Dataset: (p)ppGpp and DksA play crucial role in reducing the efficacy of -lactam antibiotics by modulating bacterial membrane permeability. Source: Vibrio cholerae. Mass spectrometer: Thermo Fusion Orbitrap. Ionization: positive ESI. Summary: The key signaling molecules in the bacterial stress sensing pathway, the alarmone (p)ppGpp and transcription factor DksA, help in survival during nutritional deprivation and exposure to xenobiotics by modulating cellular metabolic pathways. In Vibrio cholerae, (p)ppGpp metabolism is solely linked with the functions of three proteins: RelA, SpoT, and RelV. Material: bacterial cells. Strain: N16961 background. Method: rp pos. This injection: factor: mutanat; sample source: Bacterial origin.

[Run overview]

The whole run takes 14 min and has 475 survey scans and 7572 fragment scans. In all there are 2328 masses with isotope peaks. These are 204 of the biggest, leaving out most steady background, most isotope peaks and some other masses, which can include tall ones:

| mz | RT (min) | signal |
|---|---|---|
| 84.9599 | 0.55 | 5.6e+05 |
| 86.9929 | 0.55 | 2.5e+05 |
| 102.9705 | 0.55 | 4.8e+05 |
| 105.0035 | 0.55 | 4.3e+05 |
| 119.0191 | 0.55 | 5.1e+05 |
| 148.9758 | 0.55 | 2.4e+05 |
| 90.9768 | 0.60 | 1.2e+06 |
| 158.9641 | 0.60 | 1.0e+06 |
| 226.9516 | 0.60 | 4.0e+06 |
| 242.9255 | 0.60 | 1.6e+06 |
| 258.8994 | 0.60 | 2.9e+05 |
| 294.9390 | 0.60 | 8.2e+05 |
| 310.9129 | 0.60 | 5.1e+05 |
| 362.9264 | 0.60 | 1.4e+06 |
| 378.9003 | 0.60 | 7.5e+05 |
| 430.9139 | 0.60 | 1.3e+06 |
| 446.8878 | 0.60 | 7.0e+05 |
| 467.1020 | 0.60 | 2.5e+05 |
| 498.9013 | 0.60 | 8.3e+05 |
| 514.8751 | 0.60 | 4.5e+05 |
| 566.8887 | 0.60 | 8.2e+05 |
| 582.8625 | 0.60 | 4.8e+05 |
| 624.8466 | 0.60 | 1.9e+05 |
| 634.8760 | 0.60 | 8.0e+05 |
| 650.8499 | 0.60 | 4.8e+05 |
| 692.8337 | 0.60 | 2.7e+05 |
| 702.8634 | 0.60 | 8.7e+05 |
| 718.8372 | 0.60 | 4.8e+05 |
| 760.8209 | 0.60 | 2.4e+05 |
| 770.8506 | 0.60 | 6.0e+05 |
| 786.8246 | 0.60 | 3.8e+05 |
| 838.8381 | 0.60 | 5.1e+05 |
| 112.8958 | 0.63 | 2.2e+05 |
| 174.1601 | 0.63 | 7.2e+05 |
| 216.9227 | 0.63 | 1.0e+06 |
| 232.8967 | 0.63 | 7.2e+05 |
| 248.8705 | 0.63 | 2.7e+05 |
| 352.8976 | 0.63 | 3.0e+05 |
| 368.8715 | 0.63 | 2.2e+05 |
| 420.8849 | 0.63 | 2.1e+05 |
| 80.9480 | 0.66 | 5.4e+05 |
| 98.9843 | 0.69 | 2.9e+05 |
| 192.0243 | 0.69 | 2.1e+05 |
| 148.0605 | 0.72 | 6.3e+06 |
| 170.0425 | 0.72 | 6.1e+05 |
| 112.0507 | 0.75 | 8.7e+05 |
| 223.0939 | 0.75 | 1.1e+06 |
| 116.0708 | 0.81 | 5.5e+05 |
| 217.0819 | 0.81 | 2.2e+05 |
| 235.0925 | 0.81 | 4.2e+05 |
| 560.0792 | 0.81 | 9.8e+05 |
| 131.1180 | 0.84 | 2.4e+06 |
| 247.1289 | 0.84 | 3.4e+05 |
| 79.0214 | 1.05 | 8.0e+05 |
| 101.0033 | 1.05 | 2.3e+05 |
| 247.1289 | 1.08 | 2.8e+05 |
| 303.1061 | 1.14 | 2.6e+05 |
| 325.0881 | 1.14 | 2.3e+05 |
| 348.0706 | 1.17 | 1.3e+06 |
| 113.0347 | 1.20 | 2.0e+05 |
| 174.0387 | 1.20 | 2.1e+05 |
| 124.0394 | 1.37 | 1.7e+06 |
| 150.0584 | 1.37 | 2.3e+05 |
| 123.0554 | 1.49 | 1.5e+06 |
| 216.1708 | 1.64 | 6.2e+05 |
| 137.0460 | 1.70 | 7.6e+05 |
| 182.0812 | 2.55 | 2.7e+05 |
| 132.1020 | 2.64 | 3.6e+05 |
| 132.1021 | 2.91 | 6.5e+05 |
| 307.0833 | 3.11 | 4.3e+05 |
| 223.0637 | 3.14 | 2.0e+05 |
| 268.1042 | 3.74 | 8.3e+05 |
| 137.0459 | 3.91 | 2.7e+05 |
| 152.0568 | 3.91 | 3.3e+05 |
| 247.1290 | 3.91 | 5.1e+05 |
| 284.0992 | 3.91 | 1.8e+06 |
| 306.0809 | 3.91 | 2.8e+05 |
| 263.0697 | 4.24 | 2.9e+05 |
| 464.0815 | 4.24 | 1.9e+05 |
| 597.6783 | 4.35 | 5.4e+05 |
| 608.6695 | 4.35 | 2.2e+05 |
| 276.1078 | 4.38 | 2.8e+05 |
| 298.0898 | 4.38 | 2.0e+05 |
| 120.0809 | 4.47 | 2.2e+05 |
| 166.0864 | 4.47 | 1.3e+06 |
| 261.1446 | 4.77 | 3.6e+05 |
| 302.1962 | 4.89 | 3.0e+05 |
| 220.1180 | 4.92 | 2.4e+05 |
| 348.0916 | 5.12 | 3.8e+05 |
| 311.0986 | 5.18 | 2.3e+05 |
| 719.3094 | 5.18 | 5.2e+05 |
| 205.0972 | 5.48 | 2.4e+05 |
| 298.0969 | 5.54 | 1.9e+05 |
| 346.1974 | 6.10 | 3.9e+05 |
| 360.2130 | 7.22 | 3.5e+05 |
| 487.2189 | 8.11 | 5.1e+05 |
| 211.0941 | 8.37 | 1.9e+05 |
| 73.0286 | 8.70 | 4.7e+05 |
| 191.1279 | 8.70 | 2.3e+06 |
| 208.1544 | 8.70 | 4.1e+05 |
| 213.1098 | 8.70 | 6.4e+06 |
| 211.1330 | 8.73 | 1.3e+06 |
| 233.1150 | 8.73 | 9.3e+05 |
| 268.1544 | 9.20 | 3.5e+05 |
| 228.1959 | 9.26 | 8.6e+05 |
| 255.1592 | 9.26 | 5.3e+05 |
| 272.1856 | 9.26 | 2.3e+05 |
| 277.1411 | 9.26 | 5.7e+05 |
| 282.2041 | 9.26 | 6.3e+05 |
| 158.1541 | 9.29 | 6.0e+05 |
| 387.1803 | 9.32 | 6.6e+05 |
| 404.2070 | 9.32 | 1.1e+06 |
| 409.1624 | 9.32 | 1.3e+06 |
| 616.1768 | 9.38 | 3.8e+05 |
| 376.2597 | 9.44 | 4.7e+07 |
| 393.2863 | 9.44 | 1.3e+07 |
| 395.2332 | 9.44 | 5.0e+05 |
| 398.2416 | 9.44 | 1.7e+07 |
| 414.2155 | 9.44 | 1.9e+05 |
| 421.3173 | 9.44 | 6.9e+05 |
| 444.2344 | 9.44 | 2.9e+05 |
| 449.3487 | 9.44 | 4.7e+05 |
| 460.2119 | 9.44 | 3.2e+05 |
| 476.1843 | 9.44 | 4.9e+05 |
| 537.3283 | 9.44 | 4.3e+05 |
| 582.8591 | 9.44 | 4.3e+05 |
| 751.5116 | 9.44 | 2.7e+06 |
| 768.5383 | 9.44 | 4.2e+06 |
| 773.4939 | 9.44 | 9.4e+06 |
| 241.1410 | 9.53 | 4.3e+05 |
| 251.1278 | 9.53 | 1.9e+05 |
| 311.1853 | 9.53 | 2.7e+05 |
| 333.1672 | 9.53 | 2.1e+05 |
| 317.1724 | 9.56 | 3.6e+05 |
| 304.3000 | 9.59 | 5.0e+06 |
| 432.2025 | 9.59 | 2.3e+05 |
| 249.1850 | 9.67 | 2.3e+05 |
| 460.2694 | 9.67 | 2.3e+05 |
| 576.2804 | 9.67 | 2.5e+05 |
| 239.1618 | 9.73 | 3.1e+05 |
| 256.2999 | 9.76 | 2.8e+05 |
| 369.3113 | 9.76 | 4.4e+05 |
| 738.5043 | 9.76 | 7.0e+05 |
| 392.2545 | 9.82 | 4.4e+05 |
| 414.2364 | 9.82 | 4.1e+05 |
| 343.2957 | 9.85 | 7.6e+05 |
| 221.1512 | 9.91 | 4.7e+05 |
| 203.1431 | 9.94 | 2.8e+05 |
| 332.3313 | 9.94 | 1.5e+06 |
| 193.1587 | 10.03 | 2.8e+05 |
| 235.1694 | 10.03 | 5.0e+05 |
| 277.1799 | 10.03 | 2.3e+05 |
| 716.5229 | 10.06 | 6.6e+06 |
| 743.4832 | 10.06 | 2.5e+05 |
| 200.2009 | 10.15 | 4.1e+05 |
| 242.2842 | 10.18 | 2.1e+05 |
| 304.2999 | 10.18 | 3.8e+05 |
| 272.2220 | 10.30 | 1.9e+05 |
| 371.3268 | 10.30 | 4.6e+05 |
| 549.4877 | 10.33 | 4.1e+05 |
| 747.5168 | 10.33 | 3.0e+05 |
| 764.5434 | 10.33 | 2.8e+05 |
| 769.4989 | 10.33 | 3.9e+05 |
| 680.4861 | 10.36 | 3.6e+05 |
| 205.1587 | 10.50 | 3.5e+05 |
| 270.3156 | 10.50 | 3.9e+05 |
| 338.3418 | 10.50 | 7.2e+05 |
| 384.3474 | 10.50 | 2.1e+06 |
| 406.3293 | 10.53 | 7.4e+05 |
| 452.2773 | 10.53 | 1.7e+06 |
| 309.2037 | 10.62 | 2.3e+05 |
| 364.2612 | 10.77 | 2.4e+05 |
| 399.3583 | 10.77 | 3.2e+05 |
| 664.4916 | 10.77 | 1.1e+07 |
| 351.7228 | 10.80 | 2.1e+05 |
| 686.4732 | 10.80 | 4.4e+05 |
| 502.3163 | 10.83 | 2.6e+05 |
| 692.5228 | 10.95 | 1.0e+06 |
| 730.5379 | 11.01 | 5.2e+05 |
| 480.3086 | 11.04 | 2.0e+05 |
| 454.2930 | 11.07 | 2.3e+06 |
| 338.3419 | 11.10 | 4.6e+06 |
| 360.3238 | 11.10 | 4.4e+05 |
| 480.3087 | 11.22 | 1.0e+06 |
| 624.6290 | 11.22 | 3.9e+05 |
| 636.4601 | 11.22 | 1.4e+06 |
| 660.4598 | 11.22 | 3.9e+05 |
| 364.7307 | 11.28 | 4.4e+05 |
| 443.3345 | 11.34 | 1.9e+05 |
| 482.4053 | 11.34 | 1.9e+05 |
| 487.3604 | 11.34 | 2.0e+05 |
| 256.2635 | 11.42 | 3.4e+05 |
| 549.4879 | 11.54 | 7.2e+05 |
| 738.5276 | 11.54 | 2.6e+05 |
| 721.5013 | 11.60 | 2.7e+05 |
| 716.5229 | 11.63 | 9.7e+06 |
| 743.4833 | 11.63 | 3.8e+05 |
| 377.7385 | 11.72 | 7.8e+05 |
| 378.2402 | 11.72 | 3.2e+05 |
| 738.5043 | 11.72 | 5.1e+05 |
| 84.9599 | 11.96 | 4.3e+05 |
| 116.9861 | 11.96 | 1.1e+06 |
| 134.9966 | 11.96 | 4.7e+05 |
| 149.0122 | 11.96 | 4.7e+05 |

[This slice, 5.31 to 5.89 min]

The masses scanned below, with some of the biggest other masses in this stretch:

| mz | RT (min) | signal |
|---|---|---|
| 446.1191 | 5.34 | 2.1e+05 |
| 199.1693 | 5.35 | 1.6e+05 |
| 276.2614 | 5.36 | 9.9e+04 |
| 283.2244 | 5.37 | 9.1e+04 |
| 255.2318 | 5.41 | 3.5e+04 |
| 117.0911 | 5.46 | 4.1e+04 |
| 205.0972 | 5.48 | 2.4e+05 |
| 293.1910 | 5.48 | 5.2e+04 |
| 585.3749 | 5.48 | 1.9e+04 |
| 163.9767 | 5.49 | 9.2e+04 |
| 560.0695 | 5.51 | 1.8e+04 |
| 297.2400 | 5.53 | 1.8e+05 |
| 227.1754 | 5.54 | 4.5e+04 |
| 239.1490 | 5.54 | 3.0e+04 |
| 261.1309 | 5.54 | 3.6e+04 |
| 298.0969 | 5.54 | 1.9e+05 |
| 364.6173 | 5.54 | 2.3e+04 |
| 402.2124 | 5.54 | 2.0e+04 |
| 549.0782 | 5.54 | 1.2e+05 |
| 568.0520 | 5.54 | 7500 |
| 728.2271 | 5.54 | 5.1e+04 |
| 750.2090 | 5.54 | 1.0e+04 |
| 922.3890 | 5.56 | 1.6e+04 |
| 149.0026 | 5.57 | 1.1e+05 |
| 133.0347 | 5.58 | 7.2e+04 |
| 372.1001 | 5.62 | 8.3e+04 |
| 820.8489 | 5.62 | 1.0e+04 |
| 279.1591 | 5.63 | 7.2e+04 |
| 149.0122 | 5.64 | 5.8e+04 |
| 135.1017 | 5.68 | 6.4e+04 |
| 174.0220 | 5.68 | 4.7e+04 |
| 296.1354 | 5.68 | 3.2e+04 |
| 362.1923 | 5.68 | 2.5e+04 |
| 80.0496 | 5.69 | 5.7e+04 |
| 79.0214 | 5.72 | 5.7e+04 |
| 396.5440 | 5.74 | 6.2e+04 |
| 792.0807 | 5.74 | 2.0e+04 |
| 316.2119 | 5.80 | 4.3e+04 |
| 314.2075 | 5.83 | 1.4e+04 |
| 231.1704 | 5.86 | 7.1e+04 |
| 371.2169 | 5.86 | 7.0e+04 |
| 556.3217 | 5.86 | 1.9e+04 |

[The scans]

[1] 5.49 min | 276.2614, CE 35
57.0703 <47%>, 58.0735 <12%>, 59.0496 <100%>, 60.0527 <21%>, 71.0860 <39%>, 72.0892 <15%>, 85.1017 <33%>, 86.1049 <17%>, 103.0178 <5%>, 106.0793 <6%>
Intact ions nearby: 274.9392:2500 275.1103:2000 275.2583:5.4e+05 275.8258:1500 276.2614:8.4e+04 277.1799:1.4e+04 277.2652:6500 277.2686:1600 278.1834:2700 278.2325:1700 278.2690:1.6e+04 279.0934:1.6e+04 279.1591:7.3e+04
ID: Likely formula C16H34O3 ([M+H]+, ion C16H35O3+). What was isolated is the M+1 isotope of that ion. Estimated probability 0.92.

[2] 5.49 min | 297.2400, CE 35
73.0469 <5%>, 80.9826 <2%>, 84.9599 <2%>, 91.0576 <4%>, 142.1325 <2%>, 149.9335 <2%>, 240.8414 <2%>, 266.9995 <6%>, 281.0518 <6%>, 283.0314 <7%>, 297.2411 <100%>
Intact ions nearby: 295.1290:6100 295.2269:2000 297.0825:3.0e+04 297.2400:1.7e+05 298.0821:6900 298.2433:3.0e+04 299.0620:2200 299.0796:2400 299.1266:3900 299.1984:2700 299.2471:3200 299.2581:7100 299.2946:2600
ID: Ion formula C16H34NaO3+; adduct and structure open. Another ion of the same compound would help confirm this.

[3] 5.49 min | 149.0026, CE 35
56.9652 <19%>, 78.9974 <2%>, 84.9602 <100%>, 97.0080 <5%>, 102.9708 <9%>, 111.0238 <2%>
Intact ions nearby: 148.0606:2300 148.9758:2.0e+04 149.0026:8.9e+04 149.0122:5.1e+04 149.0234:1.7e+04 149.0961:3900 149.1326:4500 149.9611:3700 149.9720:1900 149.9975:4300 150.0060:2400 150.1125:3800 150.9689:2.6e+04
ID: Reads as calcium adduct ion (CaC5H5N2O+). Estimated probability 0.70. The spectrum may be mixed.

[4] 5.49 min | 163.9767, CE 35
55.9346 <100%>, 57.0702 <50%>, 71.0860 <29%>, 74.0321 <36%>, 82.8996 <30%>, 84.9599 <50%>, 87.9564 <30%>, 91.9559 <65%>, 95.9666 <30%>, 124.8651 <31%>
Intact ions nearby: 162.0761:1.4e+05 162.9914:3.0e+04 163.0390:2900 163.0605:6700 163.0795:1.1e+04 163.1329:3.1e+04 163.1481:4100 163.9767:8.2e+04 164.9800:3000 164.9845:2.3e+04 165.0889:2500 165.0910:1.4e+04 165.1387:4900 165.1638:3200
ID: Reads as iron adduct ion (FeC3H8O4+). Estimated probability 0.85.

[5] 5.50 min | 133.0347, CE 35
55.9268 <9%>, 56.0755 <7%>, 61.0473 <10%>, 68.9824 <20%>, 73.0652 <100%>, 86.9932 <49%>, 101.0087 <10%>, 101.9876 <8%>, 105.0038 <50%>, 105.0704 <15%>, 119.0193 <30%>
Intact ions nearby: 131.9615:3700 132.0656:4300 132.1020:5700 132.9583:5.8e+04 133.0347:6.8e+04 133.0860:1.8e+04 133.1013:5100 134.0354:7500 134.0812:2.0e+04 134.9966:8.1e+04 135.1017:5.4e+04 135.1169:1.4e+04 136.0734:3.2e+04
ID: Reads as magnesium adduct ion (MgC3H9O4+). Estimated probability 0.97. The spectrum may be mixed.

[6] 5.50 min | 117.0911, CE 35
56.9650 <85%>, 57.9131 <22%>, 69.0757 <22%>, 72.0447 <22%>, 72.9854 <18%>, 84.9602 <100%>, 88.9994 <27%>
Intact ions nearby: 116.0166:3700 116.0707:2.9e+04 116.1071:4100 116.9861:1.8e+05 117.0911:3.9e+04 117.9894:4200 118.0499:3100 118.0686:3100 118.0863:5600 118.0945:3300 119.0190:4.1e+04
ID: Likely formula C6H12O2 ([M+H]+, ion C6H13O2+). Much of the strong signal is not assigned to this ion. The spectrum may be mixed.

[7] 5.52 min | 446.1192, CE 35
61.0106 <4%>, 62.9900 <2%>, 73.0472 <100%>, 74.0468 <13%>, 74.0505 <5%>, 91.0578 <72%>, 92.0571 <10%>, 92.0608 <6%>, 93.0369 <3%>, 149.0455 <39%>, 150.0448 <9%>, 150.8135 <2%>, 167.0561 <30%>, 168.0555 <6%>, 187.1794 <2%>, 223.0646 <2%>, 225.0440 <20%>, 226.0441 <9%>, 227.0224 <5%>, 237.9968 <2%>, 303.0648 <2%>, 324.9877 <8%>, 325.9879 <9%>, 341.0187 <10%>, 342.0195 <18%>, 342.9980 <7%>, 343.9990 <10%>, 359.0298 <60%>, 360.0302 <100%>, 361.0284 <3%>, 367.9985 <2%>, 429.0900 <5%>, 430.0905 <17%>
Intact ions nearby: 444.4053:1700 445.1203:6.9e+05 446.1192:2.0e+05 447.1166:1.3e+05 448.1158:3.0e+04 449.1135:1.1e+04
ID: Reads as siloxane background ion. Estimated probability 0.95.

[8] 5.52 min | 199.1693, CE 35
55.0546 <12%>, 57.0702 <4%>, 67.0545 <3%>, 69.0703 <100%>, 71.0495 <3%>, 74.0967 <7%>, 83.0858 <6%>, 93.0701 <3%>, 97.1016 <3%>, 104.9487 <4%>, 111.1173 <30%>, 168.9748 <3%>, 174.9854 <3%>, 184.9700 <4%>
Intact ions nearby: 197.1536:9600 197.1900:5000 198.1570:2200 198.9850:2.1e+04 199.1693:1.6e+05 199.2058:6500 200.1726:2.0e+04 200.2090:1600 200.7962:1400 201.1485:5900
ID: Likely formula C12H22O2 ([M+H]+, ion C12H23O2+). Estimated probability 0.88.
Assigned peaks:
- 55.0546: C4H7+ (C8H16O2 lost)
- 57.0702: C4H9+ (C8H14O2 lost)
- 69.0703: C5H9+ (C7H14O2 lost)
- 83.0858: C6H11+ (C6H12O2 lost)
- 111.1173: C8H15+ (C4H8O2 lost)

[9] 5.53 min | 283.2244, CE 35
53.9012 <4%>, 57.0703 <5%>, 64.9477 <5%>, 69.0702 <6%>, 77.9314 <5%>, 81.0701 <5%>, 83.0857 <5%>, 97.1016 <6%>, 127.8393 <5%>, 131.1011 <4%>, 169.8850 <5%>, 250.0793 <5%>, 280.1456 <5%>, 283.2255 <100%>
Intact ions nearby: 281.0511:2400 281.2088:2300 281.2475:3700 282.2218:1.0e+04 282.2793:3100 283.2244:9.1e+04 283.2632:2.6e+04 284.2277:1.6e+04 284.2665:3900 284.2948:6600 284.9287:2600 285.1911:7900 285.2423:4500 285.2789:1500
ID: Ion formula C15H32NaO3+; adduct and structure open. Another ion of the same compound would help confirm this.

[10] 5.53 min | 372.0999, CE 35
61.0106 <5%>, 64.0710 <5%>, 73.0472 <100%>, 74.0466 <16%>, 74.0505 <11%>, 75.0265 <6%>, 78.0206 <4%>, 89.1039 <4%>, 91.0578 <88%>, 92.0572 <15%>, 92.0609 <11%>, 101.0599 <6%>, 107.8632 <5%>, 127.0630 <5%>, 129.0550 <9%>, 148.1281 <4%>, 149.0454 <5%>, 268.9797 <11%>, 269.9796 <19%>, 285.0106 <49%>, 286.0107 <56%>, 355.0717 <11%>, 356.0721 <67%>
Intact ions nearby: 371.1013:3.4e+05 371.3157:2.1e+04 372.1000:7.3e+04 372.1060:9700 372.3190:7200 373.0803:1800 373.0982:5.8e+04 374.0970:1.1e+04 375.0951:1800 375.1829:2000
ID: Fragments with one fitting formula: 149.0454 C5H9O5+, 129.0550 C6H9O3+, 101.0599 C5H9O2+. Formula: undetermined. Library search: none.

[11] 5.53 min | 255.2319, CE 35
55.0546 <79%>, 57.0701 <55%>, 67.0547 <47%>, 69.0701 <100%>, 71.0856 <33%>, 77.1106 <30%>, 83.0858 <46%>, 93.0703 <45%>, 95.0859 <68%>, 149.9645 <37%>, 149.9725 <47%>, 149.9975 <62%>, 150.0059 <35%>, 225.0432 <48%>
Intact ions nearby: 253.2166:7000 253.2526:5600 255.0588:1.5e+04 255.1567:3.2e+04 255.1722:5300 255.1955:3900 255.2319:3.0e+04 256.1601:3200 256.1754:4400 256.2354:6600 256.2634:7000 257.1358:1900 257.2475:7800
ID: Likely formula C16H30O2 ([M+H]+, ion C16H31O2+). Estimated probability 0.75. The spectrum may be mixed.
Assigned peaks:
- 55.0546: C4H7+
- 57.0701: C4H9+ (C12H22O2 lost)
- 67.0547: C5H7+ (C11H24O2 lost)
- 69.0701: C5H9+ (C11H22O2 lost)
- 71.0856: C5H11+ (C11H20O2 lost)
- 83.0858: C6H11+ (C10H20O2 lost)
- 93.0703: C7H9+
- 95.0859: C7H11+ (C9H20O2 lost)

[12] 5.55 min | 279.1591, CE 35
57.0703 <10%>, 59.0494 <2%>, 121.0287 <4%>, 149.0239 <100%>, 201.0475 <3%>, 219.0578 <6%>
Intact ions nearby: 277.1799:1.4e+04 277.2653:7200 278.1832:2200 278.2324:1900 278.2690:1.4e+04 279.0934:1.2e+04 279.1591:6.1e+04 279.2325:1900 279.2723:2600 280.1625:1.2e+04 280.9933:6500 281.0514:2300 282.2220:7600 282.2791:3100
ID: Likely Dibutyl phthalate, CCCCOC(=O)c1ccccc1C(=O)OCCCC or a close isomer (C16H22O4, [M+H]+). Estimated probability 0.82. Likely class: Benzene and substituted derivatives.
Assigned peaks:
- 57.0703: C4H9+
- 149.0239: C8H5O3+ (C8H18O lost)

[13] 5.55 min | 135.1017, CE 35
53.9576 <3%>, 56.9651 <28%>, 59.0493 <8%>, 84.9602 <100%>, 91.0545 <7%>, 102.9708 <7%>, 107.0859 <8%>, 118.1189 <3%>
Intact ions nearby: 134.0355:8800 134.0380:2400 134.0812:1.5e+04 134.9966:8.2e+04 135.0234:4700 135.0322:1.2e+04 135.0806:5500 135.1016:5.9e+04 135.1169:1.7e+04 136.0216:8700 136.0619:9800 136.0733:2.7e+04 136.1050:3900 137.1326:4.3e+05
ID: Tentative composition C6H15O3+. Much of the strong signal is not assigned to this ion. The spectrum may be mixed.

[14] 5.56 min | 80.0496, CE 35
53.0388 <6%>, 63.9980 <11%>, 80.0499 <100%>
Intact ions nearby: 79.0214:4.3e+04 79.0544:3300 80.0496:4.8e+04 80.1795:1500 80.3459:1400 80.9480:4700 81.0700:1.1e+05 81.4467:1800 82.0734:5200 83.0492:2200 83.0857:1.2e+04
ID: Tentative composition C5H6N+.

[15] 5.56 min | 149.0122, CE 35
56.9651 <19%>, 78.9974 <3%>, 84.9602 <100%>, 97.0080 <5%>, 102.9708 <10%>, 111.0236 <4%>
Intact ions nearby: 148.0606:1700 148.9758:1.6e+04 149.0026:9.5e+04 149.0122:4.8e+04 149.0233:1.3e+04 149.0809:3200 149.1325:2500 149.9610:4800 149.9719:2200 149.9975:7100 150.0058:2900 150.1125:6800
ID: Reads as calcium adduct ion (CaC3H9O4+). Estimated probability 0.96. The spectrum may be mixed.

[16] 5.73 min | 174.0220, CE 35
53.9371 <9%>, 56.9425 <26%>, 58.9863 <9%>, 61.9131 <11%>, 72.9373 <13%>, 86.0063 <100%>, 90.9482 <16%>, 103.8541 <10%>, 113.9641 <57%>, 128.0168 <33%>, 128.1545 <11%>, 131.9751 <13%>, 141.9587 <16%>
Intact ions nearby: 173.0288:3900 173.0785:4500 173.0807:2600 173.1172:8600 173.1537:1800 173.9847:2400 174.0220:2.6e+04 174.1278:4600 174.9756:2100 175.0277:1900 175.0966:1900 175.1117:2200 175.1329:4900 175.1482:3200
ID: Likely formula C6H7NO3S ([M+H]+, ion C6H8NO3S+). A better scan would help confirm this. Estimated probability 0.72.
Possible structures for C6H7NO3S [M+H]+ (probability):
- CC(=O)C1=NC(C(=O)O)CS1 (in silico): 0.18
- 7-oxo-4-thia-1-azabicyclo[3.2.0]heptane-2-carboxylic acid, O=C(O)C1CSC2CC(=O)N21: 0.07
- none of these: 0.75
Assigned peaks:
- 86.0063: C3H4NS+ (C3H4O3 lost)
- 113.9641: C3NO2S+ (C3H8O lost)
- 128.0168: C5H6NOS+ (CH2O2 lost)
- 131.9751: C3H2NO3S+ (C3H6 lost)

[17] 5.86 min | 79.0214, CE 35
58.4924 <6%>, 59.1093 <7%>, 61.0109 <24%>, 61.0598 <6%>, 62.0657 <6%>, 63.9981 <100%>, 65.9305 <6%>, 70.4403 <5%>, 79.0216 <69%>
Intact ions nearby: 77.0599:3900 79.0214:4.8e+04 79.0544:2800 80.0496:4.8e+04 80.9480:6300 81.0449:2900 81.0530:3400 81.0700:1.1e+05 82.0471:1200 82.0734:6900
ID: Likely Dimethyl sulfoxide, C[S+](C)[O-] or a close isomer (C2H6OS, [M+H]+). Estimated probability 0.87.
Possible structures for C2H6OS [M+H]+ (probability):
- Dimethyl sulfoxide, C[S+](C)[O-]: 0.48
- 2-Mercaptoethanol, OCCS: 0.13
- none of these: 0.39
Assigned peaks:
- 61.0109: C2H5S+ (H2O lost)
- 79.0216: C2H7OS+ precursor

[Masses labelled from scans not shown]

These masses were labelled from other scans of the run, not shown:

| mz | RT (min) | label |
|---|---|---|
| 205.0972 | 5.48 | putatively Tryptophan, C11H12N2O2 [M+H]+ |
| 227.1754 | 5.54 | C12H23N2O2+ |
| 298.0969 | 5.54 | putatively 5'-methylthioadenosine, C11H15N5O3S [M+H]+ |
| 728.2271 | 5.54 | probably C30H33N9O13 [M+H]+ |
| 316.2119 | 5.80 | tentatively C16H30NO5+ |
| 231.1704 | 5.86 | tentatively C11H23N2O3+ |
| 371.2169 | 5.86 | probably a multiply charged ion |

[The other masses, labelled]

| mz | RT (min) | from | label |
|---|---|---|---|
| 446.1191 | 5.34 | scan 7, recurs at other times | probably a siloxane background ion (perhaps background, or a peak's tail) |
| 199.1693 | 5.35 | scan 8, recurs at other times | probably C12H22O2 [M+H]+ (perhaps background, or a peak's tail) |
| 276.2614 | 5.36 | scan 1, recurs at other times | perhaps an isotope peak of C16H35O3+ (perhaps background, or a peak's tail) |
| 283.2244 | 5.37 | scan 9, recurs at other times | probably C15H32NaO3+ (perhaps background, or a peak's tail) |
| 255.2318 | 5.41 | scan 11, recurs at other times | probably C16H30O2 [M+H]+ (the spectrum may be mixed) (perhaps background, or a peak's tail) |
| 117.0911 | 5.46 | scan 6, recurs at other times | probably C6H12O2 [M+H]+ (the spectrum may be mixed) (perhaps background, or a peak's tail) |
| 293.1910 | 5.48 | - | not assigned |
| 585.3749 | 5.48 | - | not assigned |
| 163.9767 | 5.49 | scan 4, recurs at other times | probably an iron adduct ion (perhaps background, or a peak's tail) |
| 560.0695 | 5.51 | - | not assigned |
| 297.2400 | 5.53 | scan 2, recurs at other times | probably C16H34NaO3+ (perhaps background, or a peak's tail) |
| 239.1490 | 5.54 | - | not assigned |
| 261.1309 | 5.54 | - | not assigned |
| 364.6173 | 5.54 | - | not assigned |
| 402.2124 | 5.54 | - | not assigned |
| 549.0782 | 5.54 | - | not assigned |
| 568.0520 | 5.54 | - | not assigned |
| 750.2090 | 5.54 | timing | probably [M+Na]+ of the molecule that gives 728.2271 (C30H33N9O13) |
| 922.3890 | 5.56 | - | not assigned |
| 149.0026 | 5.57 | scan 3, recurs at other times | probably a calcium adduct ion (perhaps background, or a peak's tail) |
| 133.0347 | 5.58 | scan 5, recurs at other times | probably a magnesium adduct ion (perhaps background, or a peak's tail) |
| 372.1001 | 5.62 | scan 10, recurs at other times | not assigned (perhaps background, or a peak's tail) |
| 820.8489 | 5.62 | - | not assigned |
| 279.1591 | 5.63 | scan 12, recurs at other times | likely Dibutyl phthalate or an isomer, C16H22O4 [M+H]+, usually a lab contaminant (perhaps background, or a peak's tail) |
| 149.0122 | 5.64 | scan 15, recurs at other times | probably a calcium adduct ion (perhaps background, or a peak's tail) |
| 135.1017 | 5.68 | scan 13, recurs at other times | tentatively C6H15O3+ (the spectrum may be mixed) (perhaps background, or a peak's tail) |
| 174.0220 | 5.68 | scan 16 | probably C6H7NO3S [M+H]+ |
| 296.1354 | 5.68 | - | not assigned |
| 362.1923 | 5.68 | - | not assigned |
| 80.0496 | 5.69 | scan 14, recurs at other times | tentatively C5H6N+ (perhaps background, or a peak's tail) |
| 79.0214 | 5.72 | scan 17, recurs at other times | likely Dimethyl sulfoxide or an isomer, C2H6OS [M+H]+, usually a lab contaminant (perhaps background, or a peak's tail) |
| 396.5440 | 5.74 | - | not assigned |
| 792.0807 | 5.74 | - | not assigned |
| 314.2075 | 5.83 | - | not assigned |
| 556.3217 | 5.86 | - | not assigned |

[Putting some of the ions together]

- At 5.54 min, 2 masses probably come from one molecule, C30H33N9O13: 728.2271 [M+H]+ and 750.2090 [M+Na]+.